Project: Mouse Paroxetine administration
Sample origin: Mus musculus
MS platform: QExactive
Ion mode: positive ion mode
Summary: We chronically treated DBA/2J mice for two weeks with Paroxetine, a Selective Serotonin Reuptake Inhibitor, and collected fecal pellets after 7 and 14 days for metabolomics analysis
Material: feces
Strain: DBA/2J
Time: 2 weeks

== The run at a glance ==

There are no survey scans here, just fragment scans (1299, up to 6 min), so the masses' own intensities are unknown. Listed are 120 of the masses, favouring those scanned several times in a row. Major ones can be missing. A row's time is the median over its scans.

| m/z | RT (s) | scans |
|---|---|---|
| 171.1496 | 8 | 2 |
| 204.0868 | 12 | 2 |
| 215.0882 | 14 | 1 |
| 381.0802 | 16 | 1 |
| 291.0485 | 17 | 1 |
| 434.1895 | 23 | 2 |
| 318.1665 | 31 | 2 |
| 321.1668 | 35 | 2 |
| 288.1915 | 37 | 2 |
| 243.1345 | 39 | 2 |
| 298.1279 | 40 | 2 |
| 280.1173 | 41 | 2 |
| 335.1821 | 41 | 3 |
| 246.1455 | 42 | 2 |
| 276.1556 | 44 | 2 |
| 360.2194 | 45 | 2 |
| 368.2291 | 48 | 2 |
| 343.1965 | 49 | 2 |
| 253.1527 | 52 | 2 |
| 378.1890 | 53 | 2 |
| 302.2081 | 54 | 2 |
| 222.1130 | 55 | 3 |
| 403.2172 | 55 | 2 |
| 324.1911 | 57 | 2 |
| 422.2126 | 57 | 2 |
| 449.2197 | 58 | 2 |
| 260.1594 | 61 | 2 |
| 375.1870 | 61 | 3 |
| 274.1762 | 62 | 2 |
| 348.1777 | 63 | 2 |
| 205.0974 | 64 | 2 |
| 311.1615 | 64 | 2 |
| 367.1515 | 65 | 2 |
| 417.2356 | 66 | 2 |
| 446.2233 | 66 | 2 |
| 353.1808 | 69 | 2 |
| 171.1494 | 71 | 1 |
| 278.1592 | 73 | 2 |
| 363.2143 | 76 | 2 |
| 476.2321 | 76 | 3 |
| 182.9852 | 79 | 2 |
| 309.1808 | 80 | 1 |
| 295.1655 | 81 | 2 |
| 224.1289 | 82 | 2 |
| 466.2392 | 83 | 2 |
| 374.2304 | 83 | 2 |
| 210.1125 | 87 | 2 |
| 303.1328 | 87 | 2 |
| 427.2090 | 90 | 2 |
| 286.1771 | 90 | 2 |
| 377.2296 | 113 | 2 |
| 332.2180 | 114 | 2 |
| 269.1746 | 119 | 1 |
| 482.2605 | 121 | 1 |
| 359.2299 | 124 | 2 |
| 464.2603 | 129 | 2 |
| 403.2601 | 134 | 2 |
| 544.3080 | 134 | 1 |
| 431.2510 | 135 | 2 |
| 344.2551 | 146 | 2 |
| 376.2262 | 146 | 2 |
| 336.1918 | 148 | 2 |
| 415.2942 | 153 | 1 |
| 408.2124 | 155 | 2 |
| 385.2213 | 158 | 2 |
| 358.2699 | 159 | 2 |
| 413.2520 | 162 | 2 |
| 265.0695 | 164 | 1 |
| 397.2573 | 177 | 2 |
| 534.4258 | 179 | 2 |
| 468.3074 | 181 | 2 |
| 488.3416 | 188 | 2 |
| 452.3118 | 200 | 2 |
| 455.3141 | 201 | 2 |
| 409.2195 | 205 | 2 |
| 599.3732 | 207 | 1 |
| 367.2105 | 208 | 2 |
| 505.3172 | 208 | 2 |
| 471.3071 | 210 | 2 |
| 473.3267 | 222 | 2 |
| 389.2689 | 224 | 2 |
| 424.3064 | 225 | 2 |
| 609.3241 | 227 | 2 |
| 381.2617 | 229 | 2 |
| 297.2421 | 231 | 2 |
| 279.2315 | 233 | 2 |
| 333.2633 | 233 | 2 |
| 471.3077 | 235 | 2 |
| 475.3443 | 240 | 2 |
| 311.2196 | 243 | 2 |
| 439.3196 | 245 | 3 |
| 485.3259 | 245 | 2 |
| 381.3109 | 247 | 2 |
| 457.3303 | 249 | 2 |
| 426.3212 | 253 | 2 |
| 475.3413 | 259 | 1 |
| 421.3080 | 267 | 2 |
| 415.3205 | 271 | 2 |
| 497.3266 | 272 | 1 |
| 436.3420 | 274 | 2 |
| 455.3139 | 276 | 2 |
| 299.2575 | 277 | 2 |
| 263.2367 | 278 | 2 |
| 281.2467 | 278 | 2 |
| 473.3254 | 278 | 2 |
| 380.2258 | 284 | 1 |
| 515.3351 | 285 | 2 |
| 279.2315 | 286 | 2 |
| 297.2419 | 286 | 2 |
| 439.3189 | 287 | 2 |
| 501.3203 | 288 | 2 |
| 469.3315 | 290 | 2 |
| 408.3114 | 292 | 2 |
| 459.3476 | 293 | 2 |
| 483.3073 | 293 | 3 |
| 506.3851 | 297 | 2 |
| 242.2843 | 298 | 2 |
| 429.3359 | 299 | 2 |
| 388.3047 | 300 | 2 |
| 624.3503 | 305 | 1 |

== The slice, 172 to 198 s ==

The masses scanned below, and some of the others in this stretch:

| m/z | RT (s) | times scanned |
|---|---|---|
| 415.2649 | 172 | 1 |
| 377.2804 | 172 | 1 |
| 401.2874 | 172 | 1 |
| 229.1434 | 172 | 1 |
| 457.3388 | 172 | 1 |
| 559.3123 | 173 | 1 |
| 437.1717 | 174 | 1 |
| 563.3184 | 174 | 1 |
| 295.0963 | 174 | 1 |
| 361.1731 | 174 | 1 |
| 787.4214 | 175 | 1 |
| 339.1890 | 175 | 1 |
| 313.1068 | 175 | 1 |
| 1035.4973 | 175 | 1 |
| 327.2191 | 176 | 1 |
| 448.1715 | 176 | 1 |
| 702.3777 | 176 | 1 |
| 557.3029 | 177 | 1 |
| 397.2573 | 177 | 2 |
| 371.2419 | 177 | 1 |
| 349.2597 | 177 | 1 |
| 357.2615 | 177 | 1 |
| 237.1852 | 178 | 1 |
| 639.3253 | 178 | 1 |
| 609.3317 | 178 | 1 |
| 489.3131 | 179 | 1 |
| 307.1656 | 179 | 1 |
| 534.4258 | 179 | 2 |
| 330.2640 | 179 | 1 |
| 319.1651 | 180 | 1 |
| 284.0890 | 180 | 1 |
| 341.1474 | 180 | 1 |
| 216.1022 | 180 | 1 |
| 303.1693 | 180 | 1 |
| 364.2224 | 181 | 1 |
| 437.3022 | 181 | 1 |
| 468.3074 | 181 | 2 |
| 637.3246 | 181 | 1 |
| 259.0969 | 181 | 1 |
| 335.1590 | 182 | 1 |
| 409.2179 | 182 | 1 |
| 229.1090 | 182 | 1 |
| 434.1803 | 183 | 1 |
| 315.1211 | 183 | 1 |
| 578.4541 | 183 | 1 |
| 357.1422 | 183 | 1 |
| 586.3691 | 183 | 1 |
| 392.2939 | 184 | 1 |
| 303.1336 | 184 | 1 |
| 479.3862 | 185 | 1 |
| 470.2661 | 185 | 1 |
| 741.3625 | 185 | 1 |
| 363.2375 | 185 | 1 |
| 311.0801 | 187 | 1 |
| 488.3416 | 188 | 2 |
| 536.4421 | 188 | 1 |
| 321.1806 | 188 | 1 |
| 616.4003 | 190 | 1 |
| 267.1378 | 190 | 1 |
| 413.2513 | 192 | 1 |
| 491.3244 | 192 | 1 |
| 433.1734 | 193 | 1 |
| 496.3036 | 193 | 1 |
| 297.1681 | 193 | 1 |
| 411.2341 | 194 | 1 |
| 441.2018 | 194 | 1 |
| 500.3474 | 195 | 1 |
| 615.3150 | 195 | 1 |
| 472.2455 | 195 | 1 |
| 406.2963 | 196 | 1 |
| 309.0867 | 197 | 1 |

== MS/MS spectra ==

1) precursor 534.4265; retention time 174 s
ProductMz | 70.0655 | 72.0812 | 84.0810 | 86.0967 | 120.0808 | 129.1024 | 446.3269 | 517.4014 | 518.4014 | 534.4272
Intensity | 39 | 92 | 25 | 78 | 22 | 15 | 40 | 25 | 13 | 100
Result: C31H56N3O4+; most likely C31H55N3O4 as [M+H]+. No structure assigned.
Peak assignments:
  70.0655 C4H8N+
  72.0812 C4H10N+
  84.0810 C5H10N+
  86.0967 C5H12N+
  446.3269 C27H44NO4+ (loss of C4H12N2)
  517.4014 C31H53N2O4+ (loss of NH3)
  534.4272 precursor
Ranked candidates for C31H55N3O4 [M+H]+:
  CC(CCC(=O)NCCCNCCCCN)C1CCC2C3C(=O)C(O)C4CC(O)CCC4(C)C3CCC12C (in silico): 0.13
  none of these: 0.87

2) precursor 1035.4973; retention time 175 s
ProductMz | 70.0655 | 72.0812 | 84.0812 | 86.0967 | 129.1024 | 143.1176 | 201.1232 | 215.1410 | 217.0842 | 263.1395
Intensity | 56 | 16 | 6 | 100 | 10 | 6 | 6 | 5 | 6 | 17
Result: Low-mass fragments fit 86.0967 C5H12N+, 84.0812 C5H10N+, 72.0812 C4H10N+, 70.0655 C4H8N+. Possible markers: 86.0967 (leucine or isoleucine immonium), 70.0655 (proline immonium).

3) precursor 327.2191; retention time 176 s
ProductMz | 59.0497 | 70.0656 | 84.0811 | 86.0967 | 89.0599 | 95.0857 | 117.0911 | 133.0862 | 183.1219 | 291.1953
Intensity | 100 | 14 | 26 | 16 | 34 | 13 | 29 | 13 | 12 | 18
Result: Low-mass fragments fit 95.0857 C7H11+, 89.0599 C4H9O2+, 86.0967 C5H12N+, 84.0811 C5H10N+, 70.0656 C4H8N+, 59.0497 C3H7O+. Possible markers: 89.0599 (polyethylene glycol unit), 86.0967 (leucine or isoleucine immonium), 84.0811 (lysine or pipecolate immonium).

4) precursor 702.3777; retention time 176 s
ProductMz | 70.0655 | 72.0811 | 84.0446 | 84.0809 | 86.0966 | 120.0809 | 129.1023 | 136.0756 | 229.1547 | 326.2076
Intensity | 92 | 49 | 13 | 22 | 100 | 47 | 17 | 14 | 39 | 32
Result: Low-mass fragments fit 86.0966 C5H12N+, 84.0809 C5H10N+, 84.0446 C4H6NO+, 72.0811 C4H10N+, 70.0655 C4H8N+. Possible markers: 86.0966 (leucine or isoleucine immonium), 84.0809 (lysine or pipecolate immonium), 70.0655 (proline immonium).

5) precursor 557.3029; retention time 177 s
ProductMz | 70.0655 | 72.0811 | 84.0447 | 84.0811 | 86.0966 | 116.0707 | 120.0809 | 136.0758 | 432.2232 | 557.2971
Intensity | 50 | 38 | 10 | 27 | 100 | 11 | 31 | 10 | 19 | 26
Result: Low-mass fragments fit 116.0707 C5H10NO2+, 86.0966 C5H12N+, 84.0811 C5H10N+, 84.0447 C4H6NO+, 72.0811 C4H10N+, 70.0655 C4H8N+. Possible markers: 86.0966 (leucine or isoleucine immonium), 84.0811 (lysine or pipecolate immonium), 70.0655 (proline immonium).

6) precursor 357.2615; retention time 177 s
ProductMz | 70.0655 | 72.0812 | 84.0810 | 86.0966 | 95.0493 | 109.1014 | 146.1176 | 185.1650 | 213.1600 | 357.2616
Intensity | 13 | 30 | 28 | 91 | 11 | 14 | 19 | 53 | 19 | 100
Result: Low-mass fragments fit 109.1014 C8H13+, 86.0966 C5H12N+, 84.0810 C5H10N+, 72.0812 C4H10N+, 70.0655 C4H8N+. Possible markers: 86.0966 (leucine or isoleucine immonium), 84.0810 (lysine or pipecolate immonium).

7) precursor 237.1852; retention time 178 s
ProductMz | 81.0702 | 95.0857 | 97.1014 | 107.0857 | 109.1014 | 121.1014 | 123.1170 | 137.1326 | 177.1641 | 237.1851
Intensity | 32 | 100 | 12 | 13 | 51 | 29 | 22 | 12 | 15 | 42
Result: C15H25O2+; most likely C15H24O2 as [M+H]+. No structure assigned.
Peak assignments:
  81.0702 C6H9+
  95.0857 C7H11+
  97.1014 C7H13+
  107.0857 C8H11+
  109.1014 C8H13+
  121.1014 C9H13+
  123.1170 C9H15+
  137.1326 C10H17+
  177.1641 C13H21+ (loss of C2H4O2)
  237.1851 precursor

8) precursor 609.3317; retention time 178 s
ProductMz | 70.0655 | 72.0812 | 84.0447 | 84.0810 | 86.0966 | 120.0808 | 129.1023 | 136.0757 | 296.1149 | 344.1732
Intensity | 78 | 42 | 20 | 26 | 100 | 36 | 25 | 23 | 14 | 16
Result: Low-mass fragments fit 86.0966 C5H12N+, 84.0810 C5H10N+, 84.0447 C4H6NO+, 72.0812 C4H10N+, 70.0655 C4H8N+. Possible markers: 86.0966 (leucine or isoleucine immonium), 84.0810 (lysine or pipecolate immonium), 84.0447 (glutamate or glutamine fragment).

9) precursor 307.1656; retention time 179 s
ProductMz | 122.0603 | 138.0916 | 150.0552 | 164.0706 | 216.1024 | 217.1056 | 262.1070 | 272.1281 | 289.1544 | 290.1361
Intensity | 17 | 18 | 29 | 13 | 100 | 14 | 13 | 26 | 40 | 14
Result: Tentative composition C16H23N2O4+. This spectrum alone may not be enough to confirm it.
Peak assignments:
  122.0603 C7H8NO+
  138.0916 C8H12NO+
  150.0552 C8H8NO2+
  164.0706 C9H10NO2+
  216.1024 C13H14NO2+ (loss of C3H9NO2)
  262.1070 C14H16NO4+ (loss of C2H7N)
  272.1281 C16H18NO3+ (loss of H2O + NH3)
  289.1544 C16H21N2O3+ (loss of H2O)

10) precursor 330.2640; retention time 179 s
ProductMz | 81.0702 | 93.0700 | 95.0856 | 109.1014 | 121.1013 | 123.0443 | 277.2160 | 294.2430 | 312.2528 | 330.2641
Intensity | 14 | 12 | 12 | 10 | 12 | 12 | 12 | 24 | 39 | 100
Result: C18H36NO4+; most likely C18H35NO4 as [M+H]+. No structure assigned.
Peak assignments:
  81.0702 C6H9+
  93.0700 C7H9+
  95.0856 C7H11+
  109.1014 C8H13+
  121.1013 C9H13+
  123.0443 C7H7O2+
  277.2160 C18H29O2+ (loss of 2 H2O + NH3)
  294.2430 C18H32NO2+ (loss of 2 H2O)
  312.2528 C18H34NO3+ (loss of H2O)
  330.2641 precursor

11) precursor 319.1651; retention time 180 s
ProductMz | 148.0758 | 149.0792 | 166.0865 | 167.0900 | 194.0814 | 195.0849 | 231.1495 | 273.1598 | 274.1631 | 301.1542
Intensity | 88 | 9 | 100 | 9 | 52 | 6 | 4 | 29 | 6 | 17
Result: Ion formula C17H23N2O4+; adduct and structure open.
Peak assignments:
  148.0758 C9H10NO+
  166.0865 C9H12NO2+
  194.0814 C10H12NO3+
  231.1495 C14H19N2O+ (loss of C3H4O3)
  273.1598 C16H21N2O2+ (loss of CH2O2)
  301.1542 C17H21N2O3+ (loss of H2O)

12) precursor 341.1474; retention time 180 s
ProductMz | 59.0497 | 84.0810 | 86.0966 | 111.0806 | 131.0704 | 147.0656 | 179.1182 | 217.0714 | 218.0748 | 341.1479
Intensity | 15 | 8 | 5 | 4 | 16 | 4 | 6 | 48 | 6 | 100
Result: C17H22N2NaO4+; most likely C17H22N2O4 as [M+Na]+. No structure assigned. This ion alone may not settle the call.
Peak assignments:
  59.0497 C3H7O+
  84.0810 C5H10N+
  86.0966 C5H12N+
  111.0806 C7H11O+
  131.0704 C6H11O3+
  147.0656 C6H11O4+
  179.1182 C10H15N2O+
  217.0714 C10H12NNaO3+•
  341.1479 precursor

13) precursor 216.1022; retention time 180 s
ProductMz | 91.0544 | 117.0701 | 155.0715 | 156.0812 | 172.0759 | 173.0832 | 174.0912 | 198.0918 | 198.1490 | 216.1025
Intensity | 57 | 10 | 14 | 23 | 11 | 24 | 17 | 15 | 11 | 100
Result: Ion formula C13H14NO2+; adduct and structure open.
Peak assignments:
  91.0544 C7H7+
  117.0701 C9H9+ (loss of C4H5NO2)
  156.0812 C11H10N+ (loss of C2H4O2)
  172.0759 C11H10NO+ (loss of C2H4O)
  173.0832 C11H11NO+•
  174.0912 C11H12NO+ (loss of C2H2O)
  198.0918 C13H12NO+ (loss of H2O)
  216.1025 precursor

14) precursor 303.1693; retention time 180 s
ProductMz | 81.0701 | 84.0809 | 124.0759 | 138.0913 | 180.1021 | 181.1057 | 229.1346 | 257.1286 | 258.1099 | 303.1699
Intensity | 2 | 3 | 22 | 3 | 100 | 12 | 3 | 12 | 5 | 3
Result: Tentative composition C17H23N2O3+.
Peak assignments:
  124.0759 C7H10NO+
  180.1021 C10H14NO2+
  257.1286 C15H17N2O2+ (loss of C2H6O)
  303.1699 precursor

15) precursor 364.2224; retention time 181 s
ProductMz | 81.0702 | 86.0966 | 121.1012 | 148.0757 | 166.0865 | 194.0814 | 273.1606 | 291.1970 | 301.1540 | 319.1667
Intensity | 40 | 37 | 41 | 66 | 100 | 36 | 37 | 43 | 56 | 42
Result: Formula candidates: C19H30N3O4+ 0.32. Neutral losses: C2H7N to 319.1667, C3H9NO2 to 273.1606. Low-mass fragments fit 121.1012 C9H13+, 86.0966 C5H12N+, 81.0702 C6H9+. Possible markers: 86.0966 (leucine or isoleucine immonium).

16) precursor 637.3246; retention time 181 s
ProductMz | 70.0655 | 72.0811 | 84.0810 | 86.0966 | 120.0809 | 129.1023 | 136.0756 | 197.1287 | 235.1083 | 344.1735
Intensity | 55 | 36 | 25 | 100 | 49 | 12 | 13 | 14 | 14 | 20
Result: Tentative composition C34H45N4O8+. This ion alone may not settle the call.
Peak assignments:
  70.0655 C4H8N+
  72.0811 C4H10N+
  84.0810 C5H10N+
  86.0966 C5H12N+
  136.0756 C8H10NO+
  197.1287 C10H17N2O2+
  235.1083 C12H15N2O3+
  344.1735 C19H24N2O4+•

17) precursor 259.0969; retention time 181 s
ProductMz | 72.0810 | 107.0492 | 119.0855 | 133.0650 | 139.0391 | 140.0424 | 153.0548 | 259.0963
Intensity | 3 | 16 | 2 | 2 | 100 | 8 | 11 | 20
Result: C15H15O4+; most likely C15H14O4 as [M+H]+. No structure assigned.
Peak assignments:
  107.0492 C7H7O+
  139.0391 C7H7O3+
  153.0548 C8H9O3+
  259.0963 precursor
Ranked candidates for C15H14O4 [M+H]+:
  Apigeniflavan, Oc1ccc(C2CCc3c(O)cc(O)cc3O2)cc1: 0.13
  5'-Hydroxyequol, Oc1ccc(C2COc3cc(O)cc(O)c3C2)cc1: 0.11
  none of these: 0.76

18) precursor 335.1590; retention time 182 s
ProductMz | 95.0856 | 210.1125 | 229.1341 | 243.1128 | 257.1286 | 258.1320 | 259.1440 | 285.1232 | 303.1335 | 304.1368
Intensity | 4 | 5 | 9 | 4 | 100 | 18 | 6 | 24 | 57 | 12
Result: C17H23N2O5+; most likely C17H22N2O5 as [M+H]+. No structure assigned.
Peak assignments:
  210.1125 C11H16NO3+
  229.1341 C14H17N2O+
  243.1128 C14H15N2O2+ (loss of C3H8O3)
  257.1286 C15H17N2O2+ (loss of C2H6O3)
  259.1440 C15H19N2O2+ (loss of C2H4O3)
  285.1232 C16H17N2O3+
  303.1335 C16H19N2O4+ (loss of CH4O)

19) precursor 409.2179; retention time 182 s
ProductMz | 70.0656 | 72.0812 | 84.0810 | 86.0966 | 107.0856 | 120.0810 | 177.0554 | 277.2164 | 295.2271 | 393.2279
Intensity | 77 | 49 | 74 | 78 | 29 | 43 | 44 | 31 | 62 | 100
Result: Low-mass fragments fit 107.0856 C8H11+, 86.0966 C5H12N+, 84.0810 C5H10N+, 72.0812 C4H10N+, 70.0656 C4H8N+. Possible markers: 86.0966 (leucine or isoleucine immonium), 84.0810 (lysine or pipecolate immonium), 70.0656 (proline immonium).

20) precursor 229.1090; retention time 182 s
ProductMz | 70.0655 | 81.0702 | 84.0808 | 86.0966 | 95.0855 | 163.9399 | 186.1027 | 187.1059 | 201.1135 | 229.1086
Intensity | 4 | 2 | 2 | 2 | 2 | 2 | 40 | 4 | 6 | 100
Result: Tentative composition C12H13N4O+.
Peak assignments:
  70.0655 C4H8N+
  81.0702 C6H9+
  186.1027 C11H12N3+ (loss of HNCO)
  201.1135 C11H13N4+ (loss of CO)
  229.1086 precursor
Ranked candidates for C12H12N4O [M+H]+:
  CC1(C)CC2(C)OC(=N)C1(C#N)C2(C#N)C#N: 0.39
  none of these: 0.61

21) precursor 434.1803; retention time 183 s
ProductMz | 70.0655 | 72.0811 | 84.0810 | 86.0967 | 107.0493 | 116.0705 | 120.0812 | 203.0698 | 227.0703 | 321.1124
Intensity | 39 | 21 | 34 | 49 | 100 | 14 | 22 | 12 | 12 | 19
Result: Ion formula C22H28NO8+; adduct and structure open. A better scan would help confirm this.
Peak assignments:
  107.0493 C7H7O+
  203.0698 C12H11O3+
  227.0703 C14H11O3+
  321.1124 C20H17O4+

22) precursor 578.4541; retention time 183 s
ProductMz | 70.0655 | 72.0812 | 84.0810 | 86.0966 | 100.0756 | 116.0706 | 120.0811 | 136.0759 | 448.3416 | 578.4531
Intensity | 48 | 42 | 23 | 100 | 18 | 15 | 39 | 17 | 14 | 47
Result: Low-mass fragments fit 116.0706 C5H10NO2+, 86.0966 C5H12N+, 84.0810 C5H10N+, 72.0812 C4H10N+, 70.0655 C4H8N+. Possible markers: 86.0966 (leucine or isoleucine immonium), 84.0810 (lysine or pipecolate immonium), 70.0655 (proline immonium).

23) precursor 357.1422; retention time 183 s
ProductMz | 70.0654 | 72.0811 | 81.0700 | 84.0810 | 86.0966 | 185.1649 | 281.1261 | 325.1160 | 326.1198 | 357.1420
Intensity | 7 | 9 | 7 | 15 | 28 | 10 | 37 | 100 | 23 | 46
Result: Elutes with scan 18, and the two masses fit one molecule, C17H22N2O5, as [M+H]+ there and [M+Na]+ here. That would make the ion C17H22N2NaO5+.
Peak assignments:
  70.0654 C4H8N+
  72.0811 C4H10N+
  81.0700 C6H9+
  84.0810 C5H10N+
  86.0966 C5H12N+
  281.1261 C15H18N2NaO2+ (loss of C2H4O3)
  325.1160 C16H18N2NaO4+ (loss of CH4O)
  357.1420 precursor

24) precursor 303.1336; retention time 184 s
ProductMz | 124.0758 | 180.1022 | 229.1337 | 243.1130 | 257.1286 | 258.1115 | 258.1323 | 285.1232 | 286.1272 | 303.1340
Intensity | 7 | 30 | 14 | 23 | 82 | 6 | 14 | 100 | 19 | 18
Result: Ion formula C16H19N2O4+; adduct and structure open.
Peak assignments:
  124.0758 C7H10NO+
  180.1022 C10H14NO2+
  229.1337 C14H17N2O+ (loss of C2H2O3)
  243.1130 C14H15N2O2+ (loss of C2H4O2)
  257.1286 C15H17N2O2+ (loss of CH2O2)
  258.1115 C15H16NO3+ (loss of CH3NO)
  285.1232 C16H17N2O3+ (loss of H2O)
  303.1340 precursor

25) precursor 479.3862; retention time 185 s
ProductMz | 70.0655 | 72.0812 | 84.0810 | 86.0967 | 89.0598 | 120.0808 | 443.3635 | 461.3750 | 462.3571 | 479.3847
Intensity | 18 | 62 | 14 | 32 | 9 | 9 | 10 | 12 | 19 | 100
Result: Ion formula C28H51N2O4+; adduct and structure open.
Peak assignments:
  70.0655 C4H8N+
  72.0812 C4H10N+
  84.0810 C5H10N+
  86.0967 C5H12N+
  443.3635 C28H47N2O2+ (loss of 2 H2O)
  461.3750 C28H49N2O3+ (loss of H2O)
  462.3571 C28H48NO4+ (loss of NH3)
  479.3847 precursor

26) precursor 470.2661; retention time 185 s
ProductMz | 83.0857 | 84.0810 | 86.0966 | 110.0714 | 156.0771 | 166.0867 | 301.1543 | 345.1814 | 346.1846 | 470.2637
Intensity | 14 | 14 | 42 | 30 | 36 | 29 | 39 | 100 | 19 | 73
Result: Low-mass fragments fit 86.0966 C5H12N+, 84.0810 C5H10N+, 83.0857 C6H11+. Possible markers: 86.0966 (leucine or isoleucine immonium).

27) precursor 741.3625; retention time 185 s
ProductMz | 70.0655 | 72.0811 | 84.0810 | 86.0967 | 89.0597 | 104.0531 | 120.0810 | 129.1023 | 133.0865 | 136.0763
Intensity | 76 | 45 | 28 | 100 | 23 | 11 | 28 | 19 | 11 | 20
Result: Low-mass fragments fit 136.0763 C8H10NO+, 133.0865 C6H13O3+, 89.0597 C4H9O2+, 86.0967 C5H12N+, 84.0810 C5H10N+, 72.0811 C4H10N+, 70.0655 C4H8N+. Possible markers: 136.0763 (tyrosine immonium), 89.0597 (polyethylene glycol unit), 86.0967 (leucine or isoleucine immonium).

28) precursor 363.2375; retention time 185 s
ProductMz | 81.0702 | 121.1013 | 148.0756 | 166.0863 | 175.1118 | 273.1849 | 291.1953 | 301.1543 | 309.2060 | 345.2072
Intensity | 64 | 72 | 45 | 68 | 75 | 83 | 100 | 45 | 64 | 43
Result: Neutral losses: 3 H2O to 309.2060. Low-mass fragments fit 121.1013 C9H13+, 81.0702 C6H9+.

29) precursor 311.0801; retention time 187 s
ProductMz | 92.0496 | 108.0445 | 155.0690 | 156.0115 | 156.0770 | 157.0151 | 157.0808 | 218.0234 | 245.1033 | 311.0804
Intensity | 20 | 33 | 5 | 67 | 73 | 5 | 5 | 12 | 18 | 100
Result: Putatively Sulfadimethoxine (C12H14N4O4S, [M+H]+): COc1cc(NS(=O)(=O)c2ccc(N)cc2)nc(OC)n1 Alternative with the same formula: Sulfadoxine (COc1ncnc(NS(=O)(=O)c2ccc(N)cc2)c1OC). (Benzenoids > Benzene and substituted derivatives).
Peak assignments:
  92.0496 C6H6N+
  108.0445 C6H6NO+
  156.0115 C6H6NO2S+
  156.0770 C6H10N3O2+
  218.0234 C6H8N3O4S+ (loss of C6H7N)
  245.1033 C12H13N4O2+ (loss of H2O2S)
  311.0804 precursor

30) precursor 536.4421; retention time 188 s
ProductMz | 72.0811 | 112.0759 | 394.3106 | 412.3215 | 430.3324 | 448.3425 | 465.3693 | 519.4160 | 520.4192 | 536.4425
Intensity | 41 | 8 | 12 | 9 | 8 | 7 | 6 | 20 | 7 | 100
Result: Ion formula C31H58N3O4+; adduct and structure open. Class: Steroids and steroid derivatives.
Peak assignments:
  72.0811 C4H10N+
  112.0759 C6H10NO+
  394.3106 C24H42O4+•
  448.3425 C27H46NO4+ (loss of C4H12N2)
  465.3693 C27H49N2O4+ (loss of C4H9N)
  519.4160 C31H55N2O4+ (loss of NH3)
  536.4425 precursor

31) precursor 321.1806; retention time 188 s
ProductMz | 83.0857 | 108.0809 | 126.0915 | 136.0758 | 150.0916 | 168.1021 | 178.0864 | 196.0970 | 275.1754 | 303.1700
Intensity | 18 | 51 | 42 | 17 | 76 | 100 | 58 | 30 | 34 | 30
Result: C17H25N2O4+; most likely C17H24N2O4 as [M+H]+. No structure assigned.
Peak assignments:
  83.0857 C6H11+
  108.0809 C7H10N+
  126.0915 C7H12NO+
  136.0758 C8H10NO+
  150.0916 C9H12NO+
  168.1021 C9H14NO2+
  178.0864 C10H12NO2+
  196.0970 C10H14NO3+
  275.1754 C16H23N2O2+ (loss of CH2O2)
  303.1700 C17H23N2O3+ (loss of H2O)

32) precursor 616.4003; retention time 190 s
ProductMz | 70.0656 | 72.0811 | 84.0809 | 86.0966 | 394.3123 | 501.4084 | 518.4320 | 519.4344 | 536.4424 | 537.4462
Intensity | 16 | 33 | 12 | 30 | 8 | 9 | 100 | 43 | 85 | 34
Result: C31H58N3O7S+; most likely C31H57N3O7S as [M+H]+. No structure assigned. Class: Steroids and steroid derivatives.
Peak assignments:
  70.0656 C4H8N+
  72.0811 C4H10N+
  84.0809 C5H10N+
  86.0966 C5H12N+
  501.4084 C28H57N2O3S+
  518.4320 C31H56N3O3+ (loss of H2O4S)
  536.4424 C31H58N3O4+ (loss of SO3)
Ranked candidates for C31H57N3O7S [M+H]+:
  CC(CCC(=O)NCCCCNCCCN)C1CCC2C3C(O)CC4CC(OS(=O)(=O)O)CCC4(C)C3CC(O)C12C (in silico): 0.07
  CC(CCC(=O)NCCCNCCCCN)C1CCC2C3C(O)CC4CC(OS(=O)(=O)O)CCC4(C)C3CC(O)C12C (in silico): 0.07
  none of these: 0.86

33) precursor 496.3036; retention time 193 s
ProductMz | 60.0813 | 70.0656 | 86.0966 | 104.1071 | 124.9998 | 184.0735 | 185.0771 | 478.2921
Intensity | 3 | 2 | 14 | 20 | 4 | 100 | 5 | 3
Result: Lipid PC 15:0 (C23H46NO8P, [M+H]+); chains and positions are not fixed.
Peak assignments:
  86.0966 C5H12N+
  104.1071 C5H14NO+
  184.0735 C5H15NO4P+

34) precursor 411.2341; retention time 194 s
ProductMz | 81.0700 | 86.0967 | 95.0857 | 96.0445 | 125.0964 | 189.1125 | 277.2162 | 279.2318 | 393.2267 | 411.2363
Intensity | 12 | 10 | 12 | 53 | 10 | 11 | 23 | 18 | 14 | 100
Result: Low-mass fragments fit 95.0857 C7H11+, 86.0967 C5H12N+, 81.0700 C6H9+. Possible markers: 86.0967 (leucine or isoleucine immonium).

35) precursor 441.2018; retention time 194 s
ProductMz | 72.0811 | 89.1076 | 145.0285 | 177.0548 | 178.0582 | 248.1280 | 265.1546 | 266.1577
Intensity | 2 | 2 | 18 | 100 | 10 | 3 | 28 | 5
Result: Diferuloyl putrescine, C24H28N2O6, [M+H]+, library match (level 2). SMILES COc1cc(C=CC(=O)NCCCCNC(=O)C=Cc2ccc(O)c(OC)c2)ccc1O Stereochemistry is not determined.
Peak assignments:
  145.0285 C9H5O2+
  177.0548 C10H9O3+ feruloyl acylium
  248.1280 C14H18NO3+
  265.1546 C14H21N2O3+

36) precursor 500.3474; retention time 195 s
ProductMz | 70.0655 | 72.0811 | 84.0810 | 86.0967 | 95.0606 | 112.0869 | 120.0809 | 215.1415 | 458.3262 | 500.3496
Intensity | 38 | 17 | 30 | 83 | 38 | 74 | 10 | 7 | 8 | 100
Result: Tentative composition C29H46N3O4+.
Peak assignments:
  70.0655 C4H8N+
  72.0811 C4H10N+
  84.0810 C5H10N+
  86.0967 C5H12N+
  95.0606 C5H7N2+
  112.0869 C5H10N3+
  458.3262 C28H44NO4+ (loss of CH2N2)
  500.3496 precursor

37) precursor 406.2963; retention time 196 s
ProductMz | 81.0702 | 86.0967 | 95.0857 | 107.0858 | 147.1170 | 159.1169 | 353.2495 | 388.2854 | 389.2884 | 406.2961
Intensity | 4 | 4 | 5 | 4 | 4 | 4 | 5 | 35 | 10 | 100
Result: C24H40NO4+; most likely C24H39NO4 as [M+H]+. No structure assigned. Class: Steroids and steroid derivatives.
Peak assignments:
  81.0702 C6H9+
  86.0967 C5H12N+
  95.0857 C7H11+
  107.0858 C8H11+
  147.1170 C11H15+
  159.1169 C12H15+
  353.2495 C24H33O2+ (loss of 2 H2O + NH3)
  388.2854 C24H38NO3+ (loss of H2O)
  406.2961 precursor
Ranked candidates for C24H39NO4 [M+H]+:
  CC(CCC(=O)O)C1CCC2C3C(=NO)CC4CC(O)CCC4(C)C3CCC12C: 0.13
  CC(CCC(=O)O)C1CCC2C3NC(=O)CC4CC(O)CCC4(C)C3CCC12C: 0.10
  CC(CCC(=O)O)C1CCC2C3CCC4CC(O)CCC4(C)C3CC(=O)NC12C: 0.06
  CC(CCC(=O)O)C1CCC2C3C(N)C(=O)C4CC(O)CCC4(C)C3CCC12C (in silico): 0.06
  CC(CCC(=O)O)C1CCC2C1(C)CCC1C3(C)CCC(O)CC3CC(=O)C12N: 0.04
  none of these: 0.61

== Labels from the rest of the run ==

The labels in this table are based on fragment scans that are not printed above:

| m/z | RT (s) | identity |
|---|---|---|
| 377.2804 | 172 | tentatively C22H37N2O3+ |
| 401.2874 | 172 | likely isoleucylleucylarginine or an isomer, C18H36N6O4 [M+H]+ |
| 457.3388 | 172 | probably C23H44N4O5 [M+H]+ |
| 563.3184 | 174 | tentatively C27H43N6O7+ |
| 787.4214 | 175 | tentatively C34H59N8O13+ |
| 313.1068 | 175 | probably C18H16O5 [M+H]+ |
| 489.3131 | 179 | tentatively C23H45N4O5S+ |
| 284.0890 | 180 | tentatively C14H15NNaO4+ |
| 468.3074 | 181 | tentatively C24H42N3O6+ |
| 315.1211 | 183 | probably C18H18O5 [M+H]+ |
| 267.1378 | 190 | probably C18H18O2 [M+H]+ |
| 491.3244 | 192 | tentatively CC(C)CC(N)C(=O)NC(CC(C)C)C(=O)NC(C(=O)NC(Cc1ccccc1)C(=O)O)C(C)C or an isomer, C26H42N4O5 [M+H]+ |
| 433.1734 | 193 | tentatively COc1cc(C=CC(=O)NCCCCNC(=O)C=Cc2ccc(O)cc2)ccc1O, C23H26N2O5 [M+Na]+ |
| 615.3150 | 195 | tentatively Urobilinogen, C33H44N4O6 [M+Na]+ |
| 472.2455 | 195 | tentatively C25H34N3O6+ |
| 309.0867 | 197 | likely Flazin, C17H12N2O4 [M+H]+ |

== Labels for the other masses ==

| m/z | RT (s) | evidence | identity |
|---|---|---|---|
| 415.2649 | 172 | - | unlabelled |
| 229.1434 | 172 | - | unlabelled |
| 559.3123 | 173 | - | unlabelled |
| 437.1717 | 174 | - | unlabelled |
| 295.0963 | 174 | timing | probably [M+H-H2O]+ of the molecule that gives 313.1068 (C18H16O5) |
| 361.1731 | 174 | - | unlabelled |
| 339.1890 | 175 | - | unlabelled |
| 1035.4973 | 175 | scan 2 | unlabelled |
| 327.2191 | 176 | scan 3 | unlabelled |
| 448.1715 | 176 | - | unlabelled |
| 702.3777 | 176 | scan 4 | unlabelled |
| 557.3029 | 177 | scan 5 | unlabelled |
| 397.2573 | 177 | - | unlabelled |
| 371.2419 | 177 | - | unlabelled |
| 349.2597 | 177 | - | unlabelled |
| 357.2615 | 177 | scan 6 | unlabelled |
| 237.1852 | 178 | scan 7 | probably C15H24O2 [M+H]+ |
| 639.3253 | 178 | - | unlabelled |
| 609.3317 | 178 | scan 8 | unlabelled |
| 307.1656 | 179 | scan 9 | tentatively C16H23N2O4+ |
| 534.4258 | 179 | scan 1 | probably C31H55N3O4 [M+H]+ |
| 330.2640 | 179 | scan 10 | probably C18H35NO4 [M+H]+ |
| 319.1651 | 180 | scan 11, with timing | probably [M+H]+ of the molecule that gives 341.1474 (C17H22N2O4) |
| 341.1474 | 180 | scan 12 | probably C17H22N2O4 [M+Na]+ |
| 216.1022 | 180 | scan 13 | C13H14NO2+ |
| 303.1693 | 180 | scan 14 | tentatively C17H23N2O3+ |
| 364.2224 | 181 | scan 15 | unlabelled |
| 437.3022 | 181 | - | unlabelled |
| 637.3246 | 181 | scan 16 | tentatively C34H45N4O8+ |
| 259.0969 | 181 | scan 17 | probably C15H14O4 [M+H]+ |
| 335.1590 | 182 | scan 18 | probably C17H22N2O5 [M+H]+ |
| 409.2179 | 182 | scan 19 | unlabelled |
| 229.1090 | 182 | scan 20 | tentatively C12H13N4O+ |
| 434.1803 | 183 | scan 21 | probably C22H28NO8+ |
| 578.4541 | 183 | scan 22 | unlabelled |
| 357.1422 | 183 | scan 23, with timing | probably [M+Na]+ of the molecule that gives 335.1590 (C17H22N2O5) |
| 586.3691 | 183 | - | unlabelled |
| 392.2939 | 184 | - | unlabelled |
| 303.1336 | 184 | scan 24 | C16H19N2O4+ |
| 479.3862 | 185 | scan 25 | C28H51N2O4+ |
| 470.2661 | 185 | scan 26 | unlabelled |
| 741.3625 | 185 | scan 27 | unlabelled |
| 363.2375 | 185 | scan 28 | unlabelled |
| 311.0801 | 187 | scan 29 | putatively Sulfadimethoxine or an isomer, C12H14N4O4S [M+H]+, often an added standard |
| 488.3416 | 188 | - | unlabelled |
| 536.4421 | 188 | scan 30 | C31H58N3O4+ |
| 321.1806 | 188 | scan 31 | probably C17H24N2O4 [M+H]+ |
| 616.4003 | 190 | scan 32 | probably C31H57N3O7S [M+H]+ |
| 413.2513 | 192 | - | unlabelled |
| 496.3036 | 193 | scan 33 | PC 15:0, C23H46NO8P [M+H]+ |
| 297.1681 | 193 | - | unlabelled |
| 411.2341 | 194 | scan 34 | unlabelled |
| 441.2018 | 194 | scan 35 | putatively Diferuloyl putrescine, C24H28N2O6 [M+H]+ |
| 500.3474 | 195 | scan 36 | tentatively C29H46N3O4+ |
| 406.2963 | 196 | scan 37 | probably C24H39NO4 [M+H]+ |

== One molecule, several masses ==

- At 175 s, 2 masses probably come from one molecule, C18H16O5: 313.1068 [M+H]+ and 295.0963 [M+H-H2O]+.
- At 180 s, 2 masses probably come from one molecule, C17H22N2O4: 341.1474 [M+Na]+ and 319.1651 [M+H]+.
- At 182 s, 2 masses probably come from one molecule, C17H22N2O5: 335.1590 [M+H]+ and 357.1422 [M+Na]+.